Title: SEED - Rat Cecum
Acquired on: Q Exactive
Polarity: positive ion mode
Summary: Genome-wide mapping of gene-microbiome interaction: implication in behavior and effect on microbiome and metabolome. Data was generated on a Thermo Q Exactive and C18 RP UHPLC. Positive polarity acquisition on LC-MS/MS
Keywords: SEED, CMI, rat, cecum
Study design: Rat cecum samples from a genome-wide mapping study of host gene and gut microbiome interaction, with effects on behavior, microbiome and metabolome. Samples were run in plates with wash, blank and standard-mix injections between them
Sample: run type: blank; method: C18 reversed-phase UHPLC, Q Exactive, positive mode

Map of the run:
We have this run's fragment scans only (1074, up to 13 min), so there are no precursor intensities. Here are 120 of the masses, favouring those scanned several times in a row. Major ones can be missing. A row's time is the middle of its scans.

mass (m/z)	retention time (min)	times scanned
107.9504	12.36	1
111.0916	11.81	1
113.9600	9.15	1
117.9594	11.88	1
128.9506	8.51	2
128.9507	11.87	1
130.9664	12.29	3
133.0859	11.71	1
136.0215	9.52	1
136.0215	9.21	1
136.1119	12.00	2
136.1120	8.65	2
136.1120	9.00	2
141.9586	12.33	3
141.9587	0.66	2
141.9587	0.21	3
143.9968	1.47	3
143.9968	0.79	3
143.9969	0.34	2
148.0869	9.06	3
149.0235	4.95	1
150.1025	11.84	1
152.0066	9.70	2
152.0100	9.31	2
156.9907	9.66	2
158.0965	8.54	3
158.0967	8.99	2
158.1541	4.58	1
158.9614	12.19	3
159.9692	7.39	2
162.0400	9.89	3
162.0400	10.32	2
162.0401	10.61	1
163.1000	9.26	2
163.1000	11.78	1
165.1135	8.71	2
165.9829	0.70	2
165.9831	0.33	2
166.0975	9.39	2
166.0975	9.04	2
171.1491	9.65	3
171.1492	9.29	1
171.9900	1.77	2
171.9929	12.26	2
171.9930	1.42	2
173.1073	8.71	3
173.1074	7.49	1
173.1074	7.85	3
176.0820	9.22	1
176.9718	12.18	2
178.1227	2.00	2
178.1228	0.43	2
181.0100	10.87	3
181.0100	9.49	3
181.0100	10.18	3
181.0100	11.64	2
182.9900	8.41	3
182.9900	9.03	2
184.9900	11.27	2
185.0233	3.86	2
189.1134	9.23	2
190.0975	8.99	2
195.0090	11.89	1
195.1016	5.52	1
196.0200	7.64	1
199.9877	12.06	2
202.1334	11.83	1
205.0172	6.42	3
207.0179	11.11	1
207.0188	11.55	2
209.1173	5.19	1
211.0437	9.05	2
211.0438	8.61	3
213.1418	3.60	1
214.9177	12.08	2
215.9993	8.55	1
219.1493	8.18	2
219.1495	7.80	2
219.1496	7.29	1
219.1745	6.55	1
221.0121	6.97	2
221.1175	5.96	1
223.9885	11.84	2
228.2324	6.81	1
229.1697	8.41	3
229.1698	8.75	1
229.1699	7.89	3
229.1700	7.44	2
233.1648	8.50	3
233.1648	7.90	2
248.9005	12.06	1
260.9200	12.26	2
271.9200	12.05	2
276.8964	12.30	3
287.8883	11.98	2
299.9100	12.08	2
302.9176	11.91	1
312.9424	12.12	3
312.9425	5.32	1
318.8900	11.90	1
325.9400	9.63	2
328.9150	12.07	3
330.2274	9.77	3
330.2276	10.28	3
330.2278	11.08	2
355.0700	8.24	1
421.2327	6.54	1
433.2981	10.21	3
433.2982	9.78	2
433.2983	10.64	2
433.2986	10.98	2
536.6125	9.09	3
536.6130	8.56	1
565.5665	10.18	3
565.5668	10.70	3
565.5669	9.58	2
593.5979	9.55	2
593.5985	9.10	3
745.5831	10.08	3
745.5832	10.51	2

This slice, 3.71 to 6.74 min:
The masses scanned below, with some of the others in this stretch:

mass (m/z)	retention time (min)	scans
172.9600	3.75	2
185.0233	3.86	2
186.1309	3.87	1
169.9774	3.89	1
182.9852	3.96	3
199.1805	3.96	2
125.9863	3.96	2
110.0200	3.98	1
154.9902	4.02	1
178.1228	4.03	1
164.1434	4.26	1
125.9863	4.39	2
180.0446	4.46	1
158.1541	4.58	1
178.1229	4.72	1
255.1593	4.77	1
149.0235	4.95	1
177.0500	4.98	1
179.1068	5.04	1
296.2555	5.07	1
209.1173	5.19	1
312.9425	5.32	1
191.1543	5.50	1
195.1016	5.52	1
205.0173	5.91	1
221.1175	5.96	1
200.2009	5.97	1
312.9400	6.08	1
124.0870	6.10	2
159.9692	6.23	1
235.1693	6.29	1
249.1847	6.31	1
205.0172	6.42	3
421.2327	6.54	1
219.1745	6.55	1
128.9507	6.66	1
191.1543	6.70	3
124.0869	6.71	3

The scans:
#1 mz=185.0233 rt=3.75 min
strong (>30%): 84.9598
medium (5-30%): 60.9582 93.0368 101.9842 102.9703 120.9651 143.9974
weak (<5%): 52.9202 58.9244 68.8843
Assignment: Likely inorganic or metal-containing ion. (p = 0.80)

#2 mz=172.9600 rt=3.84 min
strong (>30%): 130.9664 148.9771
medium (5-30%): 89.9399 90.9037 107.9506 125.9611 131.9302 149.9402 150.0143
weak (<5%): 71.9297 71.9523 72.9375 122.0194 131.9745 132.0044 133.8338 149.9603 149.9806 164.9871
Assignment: Likely inorganic or metal-containing ion. (p = 0.80)

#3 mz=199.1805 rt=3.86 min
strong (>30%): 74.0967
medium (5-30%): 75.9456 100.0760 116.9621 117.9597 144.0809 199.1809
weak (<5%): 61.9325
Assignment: C11H23N2O+; most likely C11H22N2O as [M+H]+. No structure assigned. (p = 0.97). Likely class: Organic carbonic acids and derivatives.
Structure candidates for C11H22N2O [M+H]+, most likely first:
- 3-cyclohexyl-1,1-diethylurea, CCN(CC)C(=O)NC1CCCCC1, p=0.35
- something else, p=0.65
Assigned peaks:
- 199.1809 C11H23N2O+ (precursor)
- 100.0760 C5H10NO+
- 74.0967 C4H12N+

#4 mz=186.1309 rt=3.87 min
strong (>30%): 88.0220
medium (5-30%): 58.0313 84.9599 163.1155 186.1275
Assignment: Tentative composition C10H20NS+. (p = 0.57).
Structure candidates for C10H19NS [M+H]+, most likely first:
- 3-heptylsulfanylpropanenitrile, CCCCCCCSCCC#N, p=0.16
- something else, p=0.84
Assigned peaks:
- 88.0220 C3H6NS+

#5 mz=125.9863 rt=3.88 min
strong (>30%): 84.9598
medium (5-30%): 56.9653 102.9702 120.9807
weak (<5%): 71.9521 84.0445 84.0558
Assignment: Likely calcium adduct ion: CaC3H4NO2+. (p = 0.65)

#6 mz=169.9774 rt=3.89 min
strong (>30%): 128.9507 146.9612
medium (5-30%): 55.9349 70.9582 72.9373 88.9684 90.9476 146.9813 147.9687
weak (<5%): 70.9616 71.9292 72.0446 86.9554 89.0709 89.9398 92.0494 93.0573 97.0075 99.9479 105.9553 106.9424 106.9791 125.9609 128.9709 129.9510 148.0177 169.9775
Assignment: Likely inorganic or metal-containing ion. (p = 0.80)

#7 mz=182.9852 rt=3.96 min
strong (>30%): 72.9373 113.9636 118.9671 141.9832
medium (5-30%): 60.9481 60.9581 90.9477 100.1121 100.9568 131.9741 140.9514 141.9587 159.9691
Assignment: Likely inorganic or metal-containing ion. (p = 0.80)

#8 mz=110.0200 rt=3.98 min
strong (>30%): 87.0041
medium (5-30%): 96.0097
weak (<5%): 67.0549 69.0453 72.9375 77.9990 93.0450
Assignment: Likely inorganic or metal-containing ion. This scan alone may not settle the call. (p = 0.90)

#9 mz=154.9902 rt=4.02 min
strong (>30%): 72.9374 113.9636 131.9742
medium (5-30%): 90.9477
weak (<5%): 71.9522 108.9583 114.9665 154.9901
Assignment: Likely inorganic or metal-containing ion. (p = 0.80)

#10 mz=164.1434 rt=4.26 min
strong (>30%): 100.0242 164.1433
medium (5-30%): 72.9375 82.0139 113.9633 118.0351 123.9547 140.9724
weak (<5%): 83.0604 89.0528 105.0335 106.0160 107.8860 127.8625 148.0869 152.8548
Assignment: Ion formula C11H18N+; adduct and structure open. This scan alone may not settle the call.

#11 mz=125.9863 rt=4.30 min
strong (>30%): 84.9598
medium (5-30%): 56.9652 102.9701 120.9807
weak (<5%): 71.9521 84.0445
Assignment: Likely calcium adduct ion: CaC3H4NO2+. (p = 0.65)

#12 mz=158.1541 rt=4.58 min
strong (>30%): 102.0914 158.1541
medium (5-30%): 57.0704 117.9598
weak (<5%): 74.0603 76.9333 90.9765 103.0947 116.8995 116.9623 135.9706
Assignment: C9H20NO+; most likely C9H19NO as [M+H]+. No structure assigned. (p = 0.96).
Assigned peaks:
- 158.1541 C9H20NO+ (precursor)
- 102.0914 C5H12NO+
- 57.0704 C4H9+

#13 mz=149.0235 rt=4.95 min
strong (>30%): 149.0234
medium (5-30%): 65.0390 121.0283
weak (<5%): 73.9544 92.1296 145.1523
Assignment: Ion formula C8H5O3+; adduct and structure open. (p = 1.00).
Assigned peaks:
- 149.0234 C8H5O3+ (precursor)
- 121.0283 C7H5O2+
- 65.0390 C5H5+

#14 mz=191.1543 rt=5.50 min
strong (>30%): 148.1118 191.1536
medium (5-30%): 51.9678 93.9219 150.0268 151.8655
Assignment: C12H19N2+; most likely C12H18N2 as [M+H]+. No structure assigned. (p = 0.90).
Structure candidates for C12H18N2 [M+H]+, most likely first:
- 1-(2,3-dimethylphenyl)piperazine, Cc1cccc(N2CCNCC2)c1C, p=0.12
- 1-(2,4-dimethylphenyl)piperazine, Cc1ccc(N2CCNCC2)c(C)c1, p=0.11
- 1-(3,4-dimethylphenyl)piperazine, Cc1ccc(N2CCNCC2)cc1C, p=0.09
- something else, p=0.68
Assigned peaks:
- 191.1536 C12H19N2+ (precursor)
- 148.1118 C10H14N+

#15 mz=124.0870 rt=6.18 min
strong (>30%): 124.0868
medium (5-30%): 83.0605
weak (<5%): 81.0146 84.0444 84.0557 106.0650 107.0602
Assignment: Ion formula C6H10N3+; adduct and structure open. (p = 1.00). Likely class: Diazines.
Assigned peaks:
- 124.0868 C6H10N3+ (precursor)
- 107.0602 C6H7N2+
- 84.0557 C3H6N3+
- 83.0605 C4H7N2+

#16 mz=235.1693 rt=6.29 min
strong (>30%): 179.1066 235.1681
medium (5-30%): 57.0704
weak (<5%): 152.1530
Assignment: C15H23O2+; most likely C15H22O2 as [M+H]+. No structure assigned. (p = 0.91).
Structure candidates for C15H22O2 [M+H]+, most likely first:
- 3,5-Ditert-butyl-4-hydroxybenzaldehyde, CC(C)(C)c1cc(C=O)cc(C(C)(C)C)c1O, p=0.32
- 3,5-Di-tert-butylsalicylaldehyde, CC(C)(C)c1cc(C=O)c(O)c(C(C)(C)C)c1, p=0.09
- 5-tert-butyl-2,2,7-trimethyl-3H-1-benzofuran-6-ol, Cc1c(O)c(C(C)(C)C)cc2c1OC(C)(C)C2, p=0.04
- something else, p=0.55
Assigned peaks:
- 235.1681 C15H23O2+ (precursor)
- 179.1066 C11H15O2+
- 57.0704 C4H9+

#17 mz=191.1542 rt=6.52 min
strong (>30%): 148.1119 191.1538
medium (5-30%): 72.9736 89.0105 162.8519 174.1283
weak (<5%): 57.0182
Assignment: C12H19N2+; most likely C12H18N2 as [M+H]+. No structure assigned. (p = 0.93).
Structure candidates for C12H18N2 [M+H]+, most likely first:
- 1-(2,3-dimethylphenyl)piperazine, Cc1cccc(N2CCNCC2)c1C, p=0.16
- 1-(3,4-dimethylphenyl)piperazine, Cc1ccc(N2CCNCC2)cc1C, p=0.11
- 1-(3,5-dimethylphenyl)piperazine, Cc1cc(C)cc(N2CCNCC2)c1, p=0.10
- something else, p=0.63
Assigned peaks:
- 191.1538 C12H19N2+ (precursor)
- 174.1283 C12H16N+
- 148.1119 C10H14N+

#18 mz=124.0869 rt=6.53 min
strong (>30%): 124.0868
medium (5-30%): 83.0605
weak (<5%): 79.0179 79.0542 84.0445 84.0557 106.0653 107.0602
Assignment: Ion formula C6H10N3+; adduct and structure open. (p = 1.00). Likely class: Diazines.
Assigned peaks:
- 124.0868 C6H10N3+ (precursor)
- 107.0602 C6H7N2+
- 84.0557 C3H6N3+
- 83.0605 C4H7N2+

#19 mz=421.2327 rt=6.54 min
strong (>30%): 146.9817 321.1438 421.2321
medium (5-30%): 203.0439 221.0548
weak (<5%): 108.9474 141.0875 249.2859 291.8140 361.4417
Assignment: C18H39NaO7P+; most likely C18H39O7P as [M+Na]+. No structure assigned. (p = 1.00). Likely class: Organic phosphoric acids and derivatives.
Structure candidates for C18H39O7P [M+Na]+, most likely first:
- Tri(butoxyethyl)phosphate, CCCCOCCOP(=O)(OCCOCCCC)OCCOCCCC, p=0.17
- something else, p=0.83
Assigned peaks:
- 421.2321 C18H39NaO7P+ (precursor)
- 321.1438 C12H27NaO6P+
- 221.0548 C6H15NaO5P+
- 203.0439 C6H13NaO4P+
- 146.9817 C2H5NaO4P+

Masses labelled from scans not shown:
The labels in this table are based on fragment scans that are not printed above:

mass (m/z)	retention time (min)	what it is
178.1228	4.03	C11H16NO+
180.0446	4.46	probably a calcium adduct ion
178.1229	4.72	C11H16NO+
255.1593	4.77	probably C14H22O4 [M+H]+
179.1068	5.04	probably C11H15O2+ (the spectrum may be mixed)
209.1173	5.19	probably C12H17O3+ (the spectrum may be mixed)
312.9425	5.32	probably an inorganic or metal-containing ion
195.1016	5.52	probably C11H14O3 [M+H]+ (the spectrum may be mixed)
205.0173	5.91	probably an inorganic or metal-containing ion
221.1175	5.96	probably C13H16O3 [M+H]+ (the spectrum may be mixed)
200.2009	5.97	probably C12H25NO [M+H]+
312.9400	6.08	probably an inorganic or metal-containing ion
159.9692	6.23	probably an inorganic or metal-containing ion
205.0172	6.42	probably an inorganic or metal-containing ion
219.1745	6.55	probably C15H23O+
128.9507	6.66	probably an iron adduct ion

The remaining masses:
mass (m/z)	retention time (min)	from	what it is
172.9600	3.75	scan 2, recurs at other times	probably an inorganic or metal-containing ion (perhaps background, or a peak's tail)
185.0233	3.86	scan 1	probably an inorganic or metal-containing ion
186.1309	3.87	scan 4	tentatively C10H20NS+
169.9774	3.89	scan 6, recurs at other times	probably an inorganic or metal-containing ion (perhaps background, or a peak's tail)
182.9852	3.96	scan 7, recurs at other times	probably an inorganic or metal-containing ion (perhaps background, or a peak's tail)
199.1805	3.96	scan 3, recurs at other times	probably C11H22N2O [M+H]+ (perhaps background, or a peak's tail)
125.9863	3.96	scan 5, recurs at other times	probably a calcium adduct ion (perhaps background, or a peak's tail)
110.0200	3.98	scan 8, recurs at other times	probably an inorganic or metal-containing ion (perhaps background, or a peak's tail)
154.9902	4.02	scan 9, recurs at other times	probably an inorganic or metal-containing ion (perhaps background, or a peak's tail)
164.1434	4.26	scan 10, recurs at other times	probably C11H18N+ (perhaps background, or a peak's tail)
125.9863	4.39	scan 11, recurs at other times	probably a calcium adduct ion (perhaps background, or a peak's tail)
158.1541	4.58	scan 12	probably C9H19NO [M+H]+
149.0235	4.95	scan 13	C8H5O3+
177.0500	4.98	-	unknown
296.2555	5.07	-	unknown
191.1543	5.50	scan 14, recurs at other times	probably C12H18N2 [M+H]+ (perhaps background, or a peak's tail)
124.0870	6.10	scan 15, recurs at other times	C6H10N3+ (perhaps background, or a peak's tail)
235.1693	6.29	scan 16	probably C15H22O2 [M+H]+
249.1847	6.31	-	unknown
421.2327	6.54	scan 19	probably C18H39O7P [M+Na]+
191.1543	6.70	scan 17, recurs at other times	probably C12H18N2 [M+H]+ (perhaps background, or a peak's tail)
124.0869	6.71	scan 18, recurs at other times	C6H10N3+ (perhaps background, or a peak's tail)